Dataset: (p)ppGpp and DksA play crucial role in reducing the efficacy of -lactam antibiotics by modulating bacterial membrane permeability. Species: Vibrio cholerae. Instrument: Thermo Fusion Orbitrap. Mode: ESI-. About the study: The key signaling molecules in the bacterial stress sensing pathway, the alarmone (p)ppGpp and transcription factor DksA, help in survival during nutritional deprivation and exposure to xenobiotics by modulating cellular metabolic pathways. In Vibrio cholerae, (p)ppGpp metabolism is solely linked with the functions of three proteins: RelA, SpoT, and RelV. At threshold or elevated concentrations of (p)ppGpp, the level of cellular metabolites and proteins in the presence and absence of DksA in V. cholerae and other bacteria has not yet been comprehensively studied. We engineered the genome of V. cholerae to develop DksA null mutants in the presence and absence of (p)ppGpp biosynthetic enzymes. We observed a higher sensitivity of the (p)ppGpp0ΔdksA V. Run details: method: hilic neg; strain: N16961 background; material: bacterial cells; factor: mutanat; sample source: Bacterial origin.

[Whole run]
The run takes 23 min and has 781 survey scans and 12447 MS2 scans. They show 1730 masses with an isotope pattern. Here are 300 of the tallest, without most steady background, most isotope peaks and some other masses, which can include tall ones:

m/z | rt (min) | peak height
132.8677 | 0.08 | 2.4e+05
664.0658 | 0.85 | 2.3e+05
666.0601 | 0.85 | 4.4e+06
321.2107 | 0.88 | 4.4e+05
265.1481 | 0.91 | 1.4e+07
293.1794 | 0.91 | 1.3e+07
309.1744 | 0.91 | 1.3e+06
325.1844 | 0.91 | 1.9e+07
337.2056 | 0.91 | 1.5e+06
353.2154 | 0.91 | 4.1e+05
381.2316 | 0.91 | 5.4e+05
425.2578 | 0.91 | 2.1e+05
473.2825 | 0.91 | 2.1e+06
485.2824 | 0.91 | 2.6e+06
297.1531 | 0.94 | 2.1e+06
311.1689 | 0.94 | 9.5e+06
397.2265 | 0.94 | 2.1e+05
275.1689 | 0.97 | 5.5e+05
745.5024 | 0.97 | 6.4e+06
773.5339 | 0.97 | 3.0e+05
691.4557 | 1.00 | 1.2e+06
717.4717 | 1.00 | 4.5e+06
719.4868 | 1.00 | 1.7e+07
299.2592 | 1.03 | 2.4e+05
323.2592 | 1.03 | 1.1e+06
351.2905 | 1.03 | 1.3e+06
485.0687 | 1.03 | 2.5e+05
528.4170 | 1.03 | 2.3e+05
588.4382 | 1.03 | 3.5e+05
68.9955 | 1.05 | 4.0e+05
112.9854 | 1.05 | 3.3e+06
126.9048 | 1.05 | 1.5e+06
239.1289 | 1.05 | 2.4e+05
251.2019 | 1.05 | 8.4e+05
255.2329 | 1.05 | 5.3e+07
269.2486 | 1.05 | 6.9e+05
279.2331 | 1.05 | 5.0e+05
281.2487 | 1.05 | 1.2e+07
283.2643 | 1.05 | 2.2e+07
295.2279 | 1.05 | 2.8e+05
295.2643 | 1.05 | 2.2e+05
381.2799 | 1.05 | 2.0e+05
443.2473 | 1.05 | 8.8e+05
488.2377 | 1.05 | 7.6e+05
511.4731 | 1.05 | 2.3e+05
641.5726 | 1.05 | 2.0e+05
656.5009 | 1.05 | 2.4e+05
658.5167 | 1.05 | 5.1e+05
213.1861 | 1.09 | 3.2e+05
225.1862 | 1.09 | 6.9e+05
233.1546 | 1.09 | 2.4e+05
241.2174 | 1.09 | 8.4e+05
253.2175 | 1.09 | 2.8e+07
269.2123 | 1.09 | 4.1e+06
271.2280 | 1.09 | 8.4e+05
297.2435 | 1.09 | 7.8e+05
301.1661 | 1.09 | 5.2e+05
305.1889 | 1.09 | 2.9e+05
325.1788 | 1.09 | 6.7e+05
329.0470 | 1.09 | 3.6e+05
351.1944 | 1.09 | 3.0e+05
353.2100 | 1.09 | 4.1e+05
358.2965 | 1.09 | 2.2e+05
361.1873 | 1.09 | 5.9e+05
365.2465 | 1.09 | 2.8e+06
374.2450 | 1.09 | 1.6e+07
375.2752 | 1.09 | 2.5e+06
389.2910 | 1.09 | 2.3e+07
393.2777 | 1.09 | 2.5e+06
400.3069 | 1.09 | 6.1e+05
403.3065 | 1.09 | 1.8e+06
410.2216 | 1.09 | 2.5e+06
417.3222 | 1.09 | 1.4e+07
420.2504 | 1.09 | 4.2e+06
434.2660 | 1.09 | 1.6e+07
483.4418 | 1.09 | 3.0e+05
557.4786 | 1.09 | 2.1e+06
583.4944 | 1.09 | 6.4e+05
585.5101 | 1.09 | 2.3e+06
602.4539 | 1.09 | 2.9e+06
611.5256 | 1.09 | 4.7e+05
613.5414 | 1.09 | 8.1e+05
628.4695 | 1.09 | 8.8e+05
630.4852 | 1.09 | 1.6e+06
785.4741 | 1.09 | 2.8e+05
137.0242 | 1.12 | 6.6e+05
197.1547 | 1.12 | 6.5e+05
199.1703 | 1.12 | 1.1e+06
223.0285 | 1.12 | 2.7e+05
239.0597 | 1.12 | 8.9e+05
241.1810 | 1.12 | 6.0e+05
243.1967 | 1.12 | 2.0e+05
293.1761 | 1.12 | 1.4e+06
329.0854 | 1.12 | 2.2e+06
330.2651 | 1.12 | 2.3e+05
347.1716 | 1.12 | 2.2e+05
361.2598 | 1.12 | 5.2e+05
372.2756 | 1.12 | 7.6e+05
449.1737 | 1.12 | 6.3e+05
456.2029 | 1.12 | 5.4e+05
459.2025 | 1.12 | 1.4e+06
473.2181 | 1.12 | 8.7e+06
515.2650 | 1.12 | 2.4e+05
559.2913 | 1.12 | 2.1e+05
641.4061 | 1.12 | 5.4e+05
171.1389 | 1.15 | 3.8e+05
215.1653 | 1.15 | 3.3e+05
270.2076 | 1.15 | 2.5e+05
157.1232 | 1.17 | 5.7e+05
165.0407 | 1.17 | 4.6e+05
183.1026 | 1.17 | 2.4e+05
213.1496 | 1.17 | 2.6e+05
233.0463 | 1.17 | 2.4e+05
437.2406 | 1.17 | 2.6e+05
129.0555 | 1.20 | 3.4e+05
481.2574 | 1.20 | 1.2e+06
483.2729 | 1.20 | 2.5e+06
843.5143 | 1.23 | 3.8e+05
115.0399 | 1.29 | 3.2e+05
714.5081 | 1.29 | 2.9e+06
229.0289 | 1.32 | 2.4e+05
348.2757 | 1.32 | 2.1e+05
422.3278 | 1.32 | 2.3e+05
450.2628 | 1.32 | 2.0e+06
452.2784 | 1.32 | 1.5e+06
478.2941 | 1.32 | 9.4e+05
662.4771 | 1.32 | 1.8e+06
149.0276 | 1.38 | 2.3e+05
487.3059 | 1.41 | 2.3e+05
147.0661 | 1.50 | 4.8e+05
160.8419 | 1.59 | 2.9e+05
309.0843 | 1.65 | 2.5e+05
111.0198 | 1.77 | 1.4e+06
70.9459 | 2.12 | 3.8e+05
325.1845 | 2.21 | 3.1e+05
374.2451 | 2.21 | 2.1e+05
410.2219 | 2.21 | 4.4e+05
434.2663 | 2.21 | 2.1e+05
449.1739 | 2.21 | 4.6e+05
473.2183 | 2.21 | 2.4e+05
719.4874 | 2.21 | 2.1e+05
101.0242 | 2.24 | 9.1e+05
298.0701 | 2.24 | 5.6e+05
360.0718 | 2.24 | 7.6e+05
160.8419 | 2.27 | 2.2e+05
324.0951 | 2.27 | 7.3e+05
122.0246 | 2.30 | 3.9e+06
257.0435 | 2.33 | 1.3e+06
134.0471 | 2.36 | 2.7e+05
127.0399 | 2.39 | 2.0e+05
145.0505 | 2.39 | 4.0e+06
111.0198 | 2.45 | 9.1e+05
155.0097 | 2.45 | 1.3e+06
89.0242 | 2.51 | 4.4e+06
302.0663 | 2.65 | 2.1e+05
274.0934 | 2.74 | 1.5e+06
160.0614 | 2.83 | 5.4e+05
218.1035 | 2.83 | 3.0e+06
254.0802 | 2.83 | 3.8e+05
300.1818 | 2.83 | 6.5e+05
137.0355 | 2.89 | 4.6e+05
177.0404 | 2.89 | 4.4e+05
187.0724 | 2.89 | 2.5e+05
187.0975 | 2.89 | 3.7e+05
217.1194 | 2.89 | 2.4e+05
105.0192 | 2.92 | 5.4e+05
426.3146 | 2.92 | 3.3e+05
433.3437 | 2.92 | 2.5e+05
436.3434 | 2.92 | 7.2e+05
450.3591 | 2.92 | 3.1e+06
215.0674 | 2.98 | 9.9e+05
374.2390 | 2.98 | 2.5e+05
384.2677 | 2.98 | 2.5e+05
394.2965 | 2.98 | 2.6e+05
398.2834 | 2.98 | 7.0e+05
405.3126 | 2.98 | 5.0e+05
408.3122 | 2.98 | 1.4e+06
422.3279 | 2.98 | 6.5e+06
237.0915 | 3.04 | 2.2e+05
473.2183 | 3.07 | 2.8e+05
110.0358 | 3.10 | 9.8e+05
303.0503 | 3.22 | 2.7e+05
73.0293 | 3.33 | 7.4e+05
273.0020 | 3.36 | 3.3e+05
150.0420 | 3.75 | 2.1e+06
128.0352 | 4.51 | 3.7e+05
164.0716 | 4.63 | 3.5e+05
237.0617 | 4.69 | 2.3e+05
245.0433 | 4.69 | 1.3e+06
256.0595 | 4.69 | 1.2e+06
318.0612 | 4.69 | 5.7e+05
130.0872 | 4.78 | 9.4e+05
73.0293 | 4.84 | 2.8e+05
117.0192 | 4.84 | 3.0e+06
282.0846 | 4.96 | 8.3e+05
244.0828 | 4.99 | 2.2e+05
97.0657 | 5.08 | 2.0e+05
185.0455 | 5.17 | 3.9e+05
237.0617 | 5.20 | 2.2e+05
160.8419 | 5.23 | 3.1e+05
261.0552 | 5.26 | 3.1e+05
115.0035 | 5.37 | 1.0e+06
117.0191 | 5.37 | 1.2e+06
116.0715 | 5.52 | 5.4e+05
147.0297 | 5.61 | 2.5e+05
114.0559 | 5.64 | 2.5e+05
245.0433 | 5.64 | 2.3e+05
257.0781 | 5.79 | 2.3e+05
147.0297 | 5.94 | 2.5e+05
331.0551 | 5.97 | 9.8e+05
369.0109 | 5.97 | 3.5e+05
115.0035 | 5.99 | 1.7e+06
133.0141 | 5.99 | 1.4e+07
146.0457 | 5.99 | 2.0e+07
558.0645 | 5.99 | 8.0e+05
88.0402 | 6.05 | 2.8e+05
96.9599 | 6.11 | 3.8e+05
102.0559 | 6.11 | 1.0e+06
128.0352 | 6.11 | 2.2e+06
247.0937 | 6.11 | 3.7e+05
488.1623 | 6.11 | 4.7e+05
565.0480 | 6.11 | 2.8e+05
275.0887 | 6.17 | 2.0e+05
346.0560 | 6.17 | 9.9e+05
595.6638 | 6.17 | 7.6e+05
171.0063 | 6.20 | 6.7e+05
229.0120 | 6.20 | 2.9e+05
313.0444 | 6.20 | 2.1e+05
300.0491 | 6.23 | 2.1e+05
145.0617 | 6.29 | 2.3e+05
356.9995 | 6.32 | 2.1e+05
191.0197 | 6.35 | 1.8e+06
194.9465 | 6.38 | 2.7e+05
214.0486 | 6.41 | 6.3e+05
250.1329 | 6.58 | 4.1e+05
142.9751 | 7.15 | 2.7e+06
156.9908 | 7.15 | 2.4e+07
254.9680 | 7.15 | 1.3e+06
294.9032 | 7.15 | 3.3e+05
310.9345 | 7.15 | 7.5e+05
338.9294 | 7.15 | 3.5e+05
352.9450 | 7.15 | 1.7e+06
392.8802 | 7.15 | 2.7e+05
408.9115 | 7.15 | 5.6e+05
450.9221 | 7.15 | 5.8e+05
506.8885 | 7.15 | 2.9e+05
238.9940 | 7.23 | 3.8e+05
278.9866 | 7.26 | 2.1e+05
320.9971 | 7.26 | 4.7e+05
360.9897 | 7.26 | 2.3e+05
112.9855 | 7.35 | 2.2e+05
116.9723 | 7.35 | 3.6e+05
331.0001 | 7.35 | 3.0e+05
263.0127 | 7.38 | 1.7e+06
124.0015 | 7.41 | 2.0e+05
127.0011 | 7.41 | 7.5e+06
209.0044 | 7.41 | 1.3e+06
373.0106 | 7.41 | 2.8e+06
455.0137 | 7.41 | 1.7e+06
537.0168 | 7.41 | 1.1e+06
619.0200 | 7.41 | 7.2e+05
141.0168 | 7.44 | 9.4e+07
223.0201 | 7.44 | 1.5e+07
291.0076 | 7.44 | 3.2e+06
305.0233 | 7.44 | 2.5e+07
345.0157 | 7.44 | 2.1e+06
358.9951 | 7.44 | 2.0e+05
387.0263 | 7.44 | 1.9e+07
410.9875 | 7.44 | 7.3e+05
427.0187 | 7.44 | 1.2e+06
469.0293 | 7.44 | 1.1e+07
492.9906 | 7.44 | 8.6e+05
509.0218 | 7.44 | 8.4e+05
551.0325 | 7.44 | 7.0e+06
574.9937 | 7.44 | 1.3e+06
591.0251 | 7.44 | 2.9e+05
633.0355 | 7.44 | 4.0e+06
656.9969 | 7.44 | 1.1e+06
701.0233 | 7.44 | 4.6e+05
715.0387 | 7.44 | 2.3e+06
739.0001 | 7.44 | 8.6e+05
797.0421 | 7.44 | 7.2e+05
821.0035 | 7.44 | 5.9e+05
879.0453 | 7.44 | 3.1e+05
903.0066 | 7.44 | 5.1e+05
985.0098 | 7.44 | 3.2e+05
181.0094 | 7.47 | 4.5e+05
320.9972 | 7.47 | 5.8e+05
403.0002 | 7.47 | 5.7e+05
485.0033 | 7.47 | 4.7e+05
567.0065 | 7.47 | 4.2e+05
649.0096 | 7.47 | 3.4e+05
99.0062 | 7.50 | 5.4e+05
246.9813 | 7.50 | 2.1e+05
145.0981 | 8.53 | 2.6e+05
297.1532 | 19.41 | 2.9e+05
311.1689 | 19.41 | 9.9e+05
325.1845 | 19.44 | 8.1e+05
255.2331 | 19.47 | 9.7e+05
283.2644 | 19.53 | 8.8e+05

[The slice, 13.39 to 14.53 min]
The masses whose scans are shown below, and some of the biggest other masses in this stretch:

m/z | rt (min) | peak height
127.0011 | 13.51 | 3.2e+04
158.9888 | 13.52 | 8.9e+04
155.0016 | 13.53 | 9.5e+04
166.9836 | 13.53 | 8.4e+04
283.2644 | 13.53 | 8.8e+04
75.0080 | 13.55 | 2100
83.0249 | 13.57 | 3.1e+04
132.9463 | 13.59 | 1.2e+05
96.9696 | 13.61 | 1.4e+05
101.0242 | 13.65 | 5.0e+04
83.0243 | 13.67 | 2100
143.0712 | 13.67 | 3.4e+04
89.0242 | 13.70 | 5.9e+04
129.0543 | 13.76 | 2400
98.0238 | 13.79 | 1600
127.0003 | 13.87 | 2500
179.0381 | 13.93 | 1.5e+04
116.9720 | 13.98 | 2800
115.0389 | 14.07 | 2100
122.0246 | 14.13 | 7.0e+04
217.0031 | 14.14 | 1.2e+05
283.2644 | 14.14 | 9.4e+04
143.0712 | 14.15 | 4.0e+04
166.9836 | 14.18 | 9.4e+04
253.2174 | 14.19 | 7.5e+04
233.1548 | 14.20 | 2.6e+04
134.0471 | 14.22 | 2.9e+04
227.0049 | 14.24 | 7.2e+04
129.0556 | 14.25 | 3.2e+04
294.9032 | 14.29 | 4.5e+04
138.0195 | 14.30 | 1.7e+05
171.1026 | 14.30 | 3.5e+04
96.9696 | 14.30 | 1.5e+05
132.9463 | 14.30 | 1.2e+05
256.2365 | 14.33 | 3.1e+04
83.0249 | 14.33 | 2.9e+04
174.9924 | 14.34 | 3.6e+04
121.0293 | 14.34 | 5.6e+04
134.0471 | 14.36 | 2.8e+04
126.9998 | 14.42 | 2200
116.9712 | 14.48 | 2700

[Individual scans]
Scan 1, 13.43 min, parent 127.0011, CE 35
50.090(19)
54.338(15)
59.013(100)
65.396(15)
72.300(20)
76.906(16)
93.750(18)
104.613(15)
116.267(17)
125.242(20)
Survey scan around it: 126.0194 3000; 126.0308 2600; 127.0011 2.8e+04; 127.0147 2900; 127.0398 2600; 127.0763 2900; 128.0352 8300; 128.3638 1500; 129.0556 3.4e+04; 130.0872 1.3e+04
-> Tentative composition C3H4NaO4-. This ion alone may not settle the call. Much of the strong signal is not assigned to this ion.

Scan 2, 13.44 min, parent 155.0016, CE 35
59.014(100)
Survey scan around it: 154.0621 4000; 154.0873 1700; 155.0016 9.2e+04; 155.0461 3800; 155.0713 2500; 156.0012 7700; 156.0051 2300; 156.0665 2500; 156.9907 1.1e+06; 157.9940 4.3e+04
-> Tentative composition C3H7O5S-. The call may need more than this one scan. Estimated probability 0.79.
Peak assignments: 59.014 C2H3O2- (CH4O3S lost)
Possible structures for C3H8O5S [M-H]- (probability): LLQ, O=S(=O)(O)CC(O)CO: 45%; 2,2-dihydroxypropane-1-sulfonic acid, CC(O)(O)CS(=O)(=O)O: 3%; other: 52%

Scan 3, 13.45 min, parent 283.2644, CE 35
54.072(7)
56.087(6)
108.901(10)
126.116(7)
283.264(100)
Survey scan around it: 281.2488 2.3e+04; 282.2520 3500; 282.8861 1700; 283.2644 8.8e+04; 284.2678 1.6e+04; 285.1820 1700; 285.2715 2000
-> Tentative composition C18H35O2-.

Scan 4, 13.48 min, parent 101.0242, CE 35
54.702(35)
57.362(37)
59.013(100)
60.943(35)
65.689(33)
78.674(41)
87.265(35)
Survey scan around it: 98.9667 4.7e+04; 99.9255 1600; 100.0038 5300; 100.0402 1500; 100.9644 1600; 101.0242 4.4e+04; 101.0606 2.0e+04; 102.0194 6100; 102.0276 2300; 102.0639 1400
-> Ion formula C4H5O3-; adduct and structure open. This scan alone may not settle the call. Much of the strong signal is not assigned to this ion.

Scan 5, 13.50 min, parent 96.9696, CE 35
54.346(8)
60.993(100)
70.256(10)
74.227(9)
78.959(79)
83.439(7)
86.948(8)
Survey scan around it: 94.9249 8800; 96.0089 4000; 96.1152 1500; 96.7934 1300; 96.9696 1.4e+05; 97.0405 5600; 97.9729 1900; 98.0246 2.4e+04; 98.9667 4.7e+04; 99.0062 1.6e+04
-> Ion CH2ClO3-, likely [M-H]- of CH3ClO3; structure open. This scan alone may not settle the call. Estimated probability 0.75.
Peak assignments: 60.993 CHO3- (HCl lost); 78.959 CClO2- (H2O lost)
Possible structures (probability): chloromethanetriol, OC(O)(O)Cl as [M-H]-: 28%; Carbonic acid, O=C(O)O as [M+Cl]-: 9%; other: 63%

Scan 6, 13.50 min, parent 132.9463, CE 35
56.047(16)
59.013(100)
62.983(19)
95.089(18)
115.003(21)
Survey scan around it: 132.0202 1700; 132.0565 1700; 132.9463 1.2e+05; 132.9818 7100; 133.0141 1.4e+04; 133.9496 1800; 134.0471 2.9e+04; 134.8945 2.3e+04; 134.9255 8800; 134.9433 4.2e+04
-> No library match. No confident formula.

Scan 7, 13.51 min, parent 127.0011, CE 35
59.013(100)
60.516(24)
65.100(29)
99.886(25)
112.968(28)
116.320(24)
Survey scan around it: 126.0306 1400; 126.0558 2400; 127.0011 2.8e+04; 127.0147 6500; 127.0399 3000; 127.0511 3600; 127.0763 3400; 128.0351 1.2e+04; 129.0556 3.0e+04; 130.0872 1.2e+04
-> Tentative composition C3H4NaO4-. This ion alone may not settle the call. Much of the strong signal is not assigned to this ion.

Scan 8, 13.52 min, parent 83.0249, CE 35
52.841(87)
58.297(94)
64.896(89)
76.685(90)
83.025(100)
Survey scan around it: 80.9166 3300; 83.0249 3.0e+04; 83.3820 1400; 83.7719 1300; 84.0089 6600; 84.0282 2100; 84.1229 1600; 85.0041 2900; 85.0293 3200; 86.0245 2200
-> Tentative composition C3H3N2O-. This scan alone may not settle the call. Much of the strong signal is not assigned to this ion.

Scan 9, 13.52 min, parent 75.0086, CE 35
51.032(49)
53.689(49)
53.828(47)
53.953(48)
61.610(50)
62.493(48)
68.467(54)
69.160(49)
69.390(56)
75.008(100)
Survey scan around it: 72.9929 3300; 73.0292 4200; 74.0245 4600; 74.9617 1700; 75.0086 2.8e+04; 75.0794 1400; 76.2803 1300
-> Tentative composition C2H3O3-. May be an in-source fragment. Much of the strong signal is not assigned to this ion.

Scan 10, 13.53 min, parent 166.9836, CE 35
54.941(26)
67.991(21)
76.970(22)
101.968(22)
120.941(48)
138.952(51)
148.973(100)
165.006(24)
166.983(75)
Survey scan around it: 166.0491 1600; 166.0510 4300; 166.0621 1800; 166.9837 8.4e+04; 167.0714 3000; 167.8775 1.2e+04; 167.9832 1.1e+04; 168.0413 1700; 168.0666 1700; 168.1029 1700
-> Likely inorganic or metal-containing ion. Estimated probability 0.80.

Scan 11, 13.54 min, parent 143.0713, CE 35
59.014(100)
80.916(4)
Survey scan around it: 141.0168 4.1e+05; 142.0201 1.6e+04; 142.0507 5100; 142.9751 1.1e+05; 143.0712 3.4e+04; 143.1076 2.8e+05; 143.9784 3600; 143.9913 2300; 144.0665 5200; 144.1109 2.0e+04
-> Ion C7H11O3-, likely [M-H]- of C7H12O3; structure open. Estimated probability 0.70. The spectrum may be mixed.
Peak assignments: 59.014 C2H3O2- (C5H8O lost)

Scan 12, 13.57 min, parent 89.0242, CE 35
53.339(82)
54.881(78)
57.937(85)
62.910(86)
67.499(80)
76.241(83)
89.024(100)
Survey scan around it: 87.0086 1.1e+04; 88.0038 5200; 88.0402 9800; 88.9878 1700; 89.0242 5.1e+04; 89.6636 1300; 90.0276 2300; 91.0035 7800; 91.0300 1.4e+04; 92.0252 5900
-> Ion formula C3H5O3-; adduct and structure open. May be an in-source fragment. Much of the strong signal is not assigned to this ion.

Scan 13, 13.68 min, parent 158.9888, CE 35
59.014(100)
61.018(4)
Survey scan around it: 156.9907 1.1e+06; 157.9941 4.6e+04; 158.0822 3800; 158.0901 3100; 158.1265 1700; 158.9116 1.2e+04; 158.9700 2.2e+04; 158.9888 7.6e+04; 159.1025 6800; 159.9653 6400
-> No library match. Tentative formulas, best first: C3H8ClO3S- 0.11.

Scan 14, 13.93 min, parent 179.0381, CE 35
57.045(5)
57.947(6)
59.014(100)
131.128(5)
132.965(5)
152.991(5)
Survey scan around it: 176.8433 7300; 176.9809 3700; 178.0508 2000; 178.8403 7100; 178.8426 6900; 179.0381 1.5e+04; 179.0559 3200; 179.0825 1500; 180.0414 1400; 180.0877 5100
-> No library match. Tentative formulas, best first: C6H11O4S- 0.30. The spectrum may be mixed.

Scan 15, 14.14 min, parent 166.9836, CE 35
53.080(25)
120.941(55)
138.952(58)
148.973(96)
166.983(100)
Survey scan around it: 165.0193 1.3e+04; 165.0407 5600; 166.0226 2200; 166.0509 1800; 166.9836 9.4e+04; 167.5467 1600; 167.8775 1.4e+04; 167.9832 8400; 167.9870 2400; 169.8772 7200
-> Likely inorganic or metal-containing ion. Estimated probability 0.65.

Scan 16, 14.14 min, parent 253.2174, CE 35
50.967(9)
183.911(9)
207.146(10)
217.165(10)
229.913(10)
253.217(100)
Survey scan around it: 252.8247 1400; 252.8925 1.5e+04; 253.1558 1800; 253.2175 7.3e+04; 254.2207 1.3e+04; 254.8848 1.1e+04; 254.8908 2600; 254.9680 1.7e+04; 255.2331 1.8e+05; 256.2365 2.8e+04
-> Tentative composition C16H29O2-.

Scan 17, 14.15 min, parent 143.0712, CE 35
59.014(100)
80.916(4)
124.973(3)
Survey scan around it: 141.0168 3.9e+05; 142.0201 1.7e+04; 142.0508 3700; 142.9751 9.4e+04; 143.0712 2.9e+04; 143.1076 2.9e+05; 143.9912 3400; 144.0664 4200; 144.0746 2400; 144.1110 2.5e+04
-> Ion C7H11O3-, likely [M-H]- of C7H12O3; structure open. Estimated probability 0.76. The spectrum may be mixed.
Peak assignments: 59.014 C2H3O2- (C5H8O lost)

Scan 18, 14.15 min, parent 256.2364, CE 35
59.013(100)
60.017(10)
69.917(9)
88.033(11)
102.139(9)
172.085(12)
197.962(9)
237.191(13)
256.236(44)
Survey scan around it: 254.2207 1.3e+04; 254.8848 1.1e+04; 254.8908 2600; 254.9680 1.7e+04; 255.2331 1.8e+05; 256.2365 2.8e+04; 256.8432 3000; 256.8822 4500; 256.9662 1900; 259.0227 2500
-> Ion formula C16H31O2-; adduct and structure open. What was isolated is the M+1 isotope of that ion. Estimated probability 0.98.

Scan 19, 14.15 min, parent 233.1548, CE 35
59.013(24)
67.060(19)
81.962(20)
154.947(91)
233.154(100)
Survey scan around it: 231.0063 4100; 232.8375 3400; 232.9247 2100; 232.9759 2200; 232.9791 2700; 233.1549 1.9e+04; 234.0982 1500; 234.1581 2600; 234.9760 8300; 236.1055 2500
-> Tentative composition C15H21O2-. This scan alone may not settle the call. Much of the strong signal is not assigned to this ion.

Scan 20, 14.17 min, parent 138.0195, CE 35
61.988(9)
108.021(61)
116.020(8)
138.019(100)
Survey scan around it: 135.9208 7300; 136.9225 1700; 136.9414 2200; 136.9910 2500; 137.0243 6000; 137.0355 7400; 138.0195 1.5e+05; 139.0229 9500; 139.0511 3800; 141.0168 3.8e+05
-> Ion formula C6H4NO3-; adduct and structure open.

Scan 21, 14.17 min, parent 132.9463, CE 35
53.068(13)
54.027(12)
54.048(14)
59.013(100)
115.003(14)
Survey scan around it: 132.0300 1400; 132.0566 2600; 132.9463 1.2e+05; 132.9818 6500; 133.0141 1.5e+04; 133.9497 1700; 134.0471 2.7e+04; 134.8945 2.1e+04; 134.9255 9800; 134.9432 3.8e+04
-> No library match. No confident formula.

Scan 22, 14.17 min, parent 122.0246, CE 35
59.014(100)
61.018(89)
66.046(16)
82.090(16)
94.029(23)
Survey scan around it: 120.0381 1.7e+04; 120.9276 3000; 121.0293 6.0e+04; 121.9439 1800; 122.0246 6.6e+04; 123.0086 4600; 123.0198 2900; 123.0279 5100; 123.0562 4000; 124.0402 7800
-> Tentative composition C6H4NO2-.

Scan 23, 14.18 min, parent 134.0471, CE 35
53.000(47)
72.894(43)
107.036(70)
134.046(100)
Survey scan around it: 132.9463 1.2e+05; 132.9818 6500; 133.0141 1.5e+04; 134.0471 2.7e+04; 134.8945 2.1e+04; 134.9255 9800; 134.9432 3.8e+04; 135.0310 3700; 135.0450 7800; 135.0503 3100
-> Tentative composition C5H4N5-.

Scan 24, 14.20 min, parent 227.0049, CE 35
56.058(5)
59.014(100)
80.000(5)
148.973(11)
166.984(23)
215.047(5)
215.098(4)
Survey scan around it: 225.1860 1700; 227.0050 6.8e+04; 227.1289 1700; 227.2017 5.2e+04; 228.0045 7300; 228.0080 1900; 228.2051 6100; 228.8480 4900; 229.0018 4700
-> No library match. Tentative formulas, best first: C6H11O5S2- 0.38. Neutral losses: C2H4O2 to 166.984.

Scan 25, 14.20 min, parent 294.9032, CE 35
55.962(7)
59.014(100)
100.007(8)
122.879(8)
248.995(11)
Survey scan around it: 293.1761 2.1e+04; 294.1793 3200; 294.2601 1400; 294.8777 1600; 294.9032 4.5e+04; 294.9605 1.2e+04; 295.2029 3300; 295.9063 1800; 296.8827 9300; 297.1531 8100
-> Likely salt cluster ion: C4H6O8ClK2-. This scan alone may not settle the call. Estimated probability 0.93.

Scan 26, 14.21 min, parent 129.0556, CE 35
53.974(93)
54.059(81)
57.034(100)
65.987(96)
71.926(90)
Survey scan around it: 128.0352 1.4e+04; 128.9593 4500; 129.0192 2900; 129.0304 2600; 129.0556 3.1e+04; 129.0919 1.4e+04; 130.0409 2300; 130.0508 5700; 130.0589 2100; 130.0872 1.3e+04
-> Tentative composition C6H9O3-. This scan alone may not settle the call. Much of the strong signal is not assigned to this ion.

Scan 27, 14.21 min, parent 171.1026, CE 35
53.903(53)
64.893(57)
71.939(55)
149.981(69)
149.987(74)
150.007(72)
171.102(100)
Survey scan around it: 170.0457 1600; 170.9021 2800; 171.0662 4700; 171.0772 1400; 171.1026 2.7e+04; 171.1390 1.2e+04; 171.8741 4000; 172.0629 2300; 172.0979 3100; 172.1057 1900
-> Tentative composition C9H15O3-. Much of the strong signal is not assigned to this ion.

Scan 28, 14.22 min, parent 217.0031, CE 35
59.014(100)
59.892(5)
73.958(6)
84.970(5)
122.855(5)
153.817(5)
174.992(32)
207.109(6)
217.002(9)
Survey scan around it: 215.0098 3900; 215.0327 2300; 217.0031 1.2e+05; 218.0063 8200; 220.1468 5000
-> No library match. No confident formula. Neutral losses: C2H2O to 174.992.

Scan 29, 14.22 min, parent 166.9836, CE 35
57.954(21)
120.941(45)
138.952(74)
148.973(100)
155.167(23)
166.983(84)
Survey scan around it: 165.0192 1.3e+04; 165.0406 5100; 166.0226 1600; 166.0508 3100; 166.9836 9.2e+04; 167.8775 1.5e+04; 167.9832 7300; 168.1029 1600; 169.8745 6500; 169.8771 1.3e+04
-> Likely inorganic or metal-containing ion. Estimated probability 0.65.

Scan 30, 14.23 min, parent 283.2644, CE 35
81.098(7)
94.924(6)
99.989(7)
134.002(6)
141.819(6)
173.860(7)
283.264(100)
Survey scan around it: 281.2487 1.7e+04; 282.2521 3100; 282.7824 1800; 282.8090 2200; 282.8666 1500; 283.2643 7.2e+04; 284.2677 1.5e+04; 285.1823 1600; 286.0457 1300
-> Tentative composition C18H35O2-.

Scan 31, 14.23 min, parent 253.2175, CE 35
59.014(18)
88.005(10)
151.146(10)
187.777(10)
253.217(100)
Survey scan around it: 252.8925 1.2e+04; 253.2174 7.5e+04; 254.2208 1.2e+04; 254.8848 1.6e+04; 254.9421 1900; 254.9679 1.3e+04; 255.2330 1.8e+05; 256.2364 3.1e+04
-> Tentative composition C16H29O2-. This scan alone may not settle the call.

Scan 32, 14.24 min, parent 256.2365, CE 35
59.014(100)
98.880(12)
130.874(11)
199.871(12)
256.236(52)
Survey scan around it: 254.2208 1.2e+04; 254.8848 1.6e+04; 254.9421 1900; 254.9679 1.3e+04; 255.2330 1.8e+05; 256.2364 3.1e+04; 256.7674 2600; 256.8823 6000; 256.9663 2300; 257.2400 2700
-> Ion C16H31O2-, likely [M-H]- of C16H32O2; structure open. What was isolated is the M+1 isotope of that ion. Estimated probability 0.85.

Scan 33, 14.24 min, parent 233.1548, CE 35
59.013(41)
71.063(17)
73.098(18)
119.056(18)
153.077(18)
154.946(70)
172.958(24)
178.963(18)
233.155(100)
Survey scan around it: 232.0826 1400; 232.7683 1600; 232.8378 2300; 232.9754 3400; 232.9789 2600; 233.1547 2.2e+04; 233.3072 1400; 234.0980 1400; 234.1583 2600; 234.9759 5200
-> Tentative composition C15H21O2-. This scan alone may not settle the call. Much of the strong signal is not assigned to this ion.

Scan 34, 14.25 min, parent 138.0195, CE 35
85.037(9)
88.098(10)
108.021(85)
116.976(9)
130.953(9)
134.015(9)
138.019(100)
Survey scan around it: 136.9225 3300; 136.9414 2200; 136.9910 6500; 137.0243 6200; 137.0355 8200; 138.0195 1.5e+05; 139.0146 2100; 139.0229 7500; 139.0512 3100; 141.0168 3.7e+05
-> Ion C6H4NO3-, likely [M-H]- of C6H5NO3; structure open.

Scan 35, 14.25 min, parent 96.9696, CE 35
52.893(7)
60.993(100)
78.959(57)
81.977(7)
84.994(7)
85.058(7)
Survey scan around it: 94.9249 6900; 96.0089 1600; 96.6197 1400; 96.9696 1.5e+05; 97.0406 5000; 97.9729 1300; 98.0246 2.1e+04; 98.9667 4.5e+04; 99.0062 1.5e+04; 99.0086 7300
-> Ion CH2ClO3-, likely [M-H]- of CH3ClO3; structure open. This scan alone may not settle the call. Estimated probability 0.79.
Peak assignments: 60.993 CHO3- (HCl lost); 78.959 CClO2- (H2O lost)
Possible structures (probability): chloromethanetriol, OC(O)(O)Cl as [M-H]-: 28%; Carbonic acid, O=C(O)O as [M+Cl]-: 4%; other: 68%

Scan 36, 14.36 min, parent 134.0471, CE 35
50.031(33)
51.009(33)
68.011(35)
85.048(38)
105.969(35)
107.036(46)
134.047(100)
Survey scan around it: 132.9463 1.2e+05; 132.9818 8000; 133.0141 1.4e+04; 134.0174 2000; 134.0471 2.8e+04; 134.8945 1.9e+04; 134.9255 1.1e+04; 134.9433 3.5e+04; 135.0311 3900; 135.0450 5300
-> Tentative composition C5H4N5-. Much of the strong signal is not assigned to this ion.

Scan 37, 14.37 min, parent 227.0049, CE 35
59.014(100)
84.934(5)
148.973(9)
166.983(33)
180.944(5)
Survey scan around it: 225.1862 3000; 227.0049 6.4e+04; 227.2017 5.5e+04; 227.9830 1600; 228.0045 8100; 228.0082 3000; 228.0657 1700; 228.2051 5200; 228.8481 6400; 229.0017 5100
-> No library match. No confident formula. Neutral losses: C2H4O2 to 166.983.

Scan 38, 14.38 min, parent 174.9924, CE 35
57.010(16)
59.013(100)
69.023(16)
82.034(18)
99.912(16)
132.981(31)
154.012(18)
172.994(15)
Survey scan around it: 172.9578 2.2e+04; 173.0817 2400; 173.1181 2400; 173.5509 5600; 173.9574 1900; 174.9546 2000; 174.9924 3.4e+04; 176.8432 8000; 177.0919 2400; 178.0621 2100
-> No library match. No confident formula. Neutral losses: C2H2O to 132.981.

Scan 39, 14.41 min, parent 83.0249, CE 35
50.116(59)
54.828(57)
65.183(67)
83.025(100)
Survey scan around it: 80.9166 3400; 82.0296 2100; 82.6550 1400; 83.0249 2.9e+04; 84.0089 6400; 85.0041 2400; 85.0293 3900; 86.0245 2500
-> Tentative composition C3H3N2O-. This scan alone may not settle the call. Much of the strong signal is not assigned to this ion.

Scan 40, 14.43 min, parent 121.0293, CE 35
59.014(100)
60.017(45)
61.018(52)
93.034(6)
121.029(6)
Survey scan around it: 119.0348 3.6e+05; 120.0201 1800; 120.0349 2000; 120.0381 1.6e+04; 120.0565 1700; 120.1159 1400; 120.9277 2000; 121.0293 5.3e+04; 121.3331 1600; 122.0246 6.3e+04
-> Ion C7H5O2-, likely [M-H]- of C7H6O2; structure open.

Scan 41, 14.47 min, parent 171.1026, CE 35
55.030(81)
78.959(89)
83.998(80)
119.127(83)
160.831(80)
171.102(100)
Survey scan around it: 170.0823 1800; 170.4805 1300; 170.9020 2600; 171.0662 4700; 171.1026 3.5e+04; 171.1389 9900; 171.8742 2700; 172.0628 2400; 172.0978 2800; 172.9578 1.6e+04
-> Tentative composition C9H15O3-. Much of the strong signal is not assigned to this ion.

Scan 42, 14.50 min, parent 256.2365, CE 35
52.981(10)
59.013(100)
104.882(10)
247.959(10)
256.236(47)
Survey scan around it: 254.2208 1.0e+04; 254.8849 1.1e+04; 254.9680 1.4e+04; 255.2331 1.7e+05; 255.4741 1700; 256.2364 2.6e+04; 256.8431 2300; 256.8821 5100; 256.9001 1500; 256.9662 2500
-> Ion formula C16H31O2-; adduct and structure open. What was isolated is the M+1 isotope of that ion. Estimated probability 0.98.

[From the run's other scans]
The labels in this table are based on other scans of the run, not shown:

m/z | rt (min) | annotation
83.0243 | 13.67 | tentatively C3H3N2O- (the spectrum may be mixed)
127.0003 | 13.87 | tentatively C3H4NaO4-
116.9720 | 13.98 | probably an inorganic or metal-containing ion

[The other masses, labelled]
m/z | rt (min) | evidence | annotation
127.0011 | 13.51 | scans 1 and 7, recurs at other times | tentatively C3H4NaO4- (the spectrum may be mixed) (perhaps background, or a peak's tail)
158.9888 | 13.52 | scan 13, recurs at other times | unknown (perhaps background, or a peak's tail)
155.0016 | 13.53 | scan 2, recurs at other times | tentatively C3H7O5S- (perhaps background, or a peak's tail)
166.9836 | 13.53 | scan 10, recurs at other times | probably an inorganic or metal-containing ion (perhaps background, or a peak's tail)
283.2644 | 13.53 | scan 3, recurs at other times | tentatively C18H35O2- (perhaps background, or a peak's tail)
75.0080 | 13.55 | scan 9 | tentatively C2H3O3- (the spectrum may be mixed)
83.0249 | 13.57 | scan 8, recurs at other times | tentatively C3H3N2O- (the spectrum may be mixed) (perhaps background, or a peak's tail)
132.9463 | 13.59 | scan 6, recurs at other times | unknown (perhaps background, or a peak's tail)
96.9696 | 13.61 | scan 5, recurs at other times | probably CH3ClO3 [M-H]- (perhaps background, or a peak's tail)
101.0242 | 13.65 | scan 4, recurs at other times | probably C4H5O3- (the spectrum may be mixed) (perhaps background, or a peak's tail)
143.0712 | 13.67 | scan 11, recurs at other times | probably C7H12O3 [M-H]- (the spectrum may be mixed) (perhaps background, or a peak's tail)
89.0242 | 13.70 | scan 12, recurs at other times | probably C3H5O3- (the spectrum may be mixed) (perhaps background, or a peak's tail)
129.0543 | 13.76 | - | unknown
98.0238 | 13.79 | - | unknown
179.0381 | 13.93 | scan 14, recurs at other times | unknown (perhaps background, or a peak's tail)
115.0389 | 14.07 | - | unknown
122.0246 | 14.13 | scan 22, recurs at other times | tentatively C6H4NO2- (perhaps background, or a peak's tail)
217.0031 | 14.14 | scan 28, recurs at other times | unknown (perhaps background, or a peak's tail)
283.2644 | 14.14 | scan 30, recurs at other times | tentatively C18H35O2- (perhaps background, or a peak's tail)
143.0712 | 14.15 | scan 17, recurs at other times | probably C7H12O3 [M-H]- (the spectrum may be mixed) (perhaps background, or a peak's tail)
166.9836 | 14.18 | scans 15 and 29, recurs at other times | probably an inorganic or metal-containing ion (perhaps background, or a peak's tail)
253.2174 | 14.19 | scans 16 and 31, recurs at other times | tentatively C16H29O2- (perhaps background, or a peak's tail)
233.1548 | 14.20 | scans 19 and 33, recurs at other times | tentatively C15H21O2- (the spectrum may be mixed) (perhaps background, or a peak's tail)
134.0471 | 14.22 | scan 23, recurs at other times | tentatively C5H4N5- (perhaps background, or a peak's tail)
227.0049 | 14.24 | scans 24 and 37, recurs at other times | unknown (perhaps background, or a peak's tail)
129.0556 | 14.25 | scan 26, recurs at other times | tentatively C6H9O3- (the spectrum may be mixed) (perhaps background, or a peak's tail)
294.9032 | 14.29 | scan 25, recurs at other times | probably a salt cluster ion (perhaps background, or a peak's tail)
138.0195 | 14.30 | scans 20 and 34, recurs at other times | probably C6H5NO3 [M-H]- (perhaps background, or a peak's tail)
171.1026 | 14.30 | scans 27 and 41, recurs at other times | tentatively C9H15O3- (the spectrum may be mixed) (perhaps background, or a peak's tail)
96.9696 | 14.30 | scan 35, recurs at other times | probably CH3ClO3 [M-H]- (perhaps background, or a peak's tail)
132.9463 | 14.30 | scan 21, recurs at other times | unknown (perhaps background, or a peak's tail)
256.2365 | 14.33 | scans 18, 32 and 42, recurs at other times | perhaps an isotope peak of C16H31O2- (perhaps background, or a peak's tail)
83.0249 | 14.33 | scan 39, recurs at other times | tentatively C3H3N2O- (the spectrum may be mixed) (perhaps background, or a peak's tail)
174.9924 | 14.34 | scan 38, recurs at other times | unknown (perhaps background, or a peak's tail)
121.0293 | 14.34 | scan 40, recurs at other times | probably C7H6O2 [M-H]- (perhaps background, or a peak's tail)
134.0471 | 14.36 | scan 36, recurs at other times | tentatively C5H4N5- (the spectrum may be mixed) (perhaps background, or a peak's tail)
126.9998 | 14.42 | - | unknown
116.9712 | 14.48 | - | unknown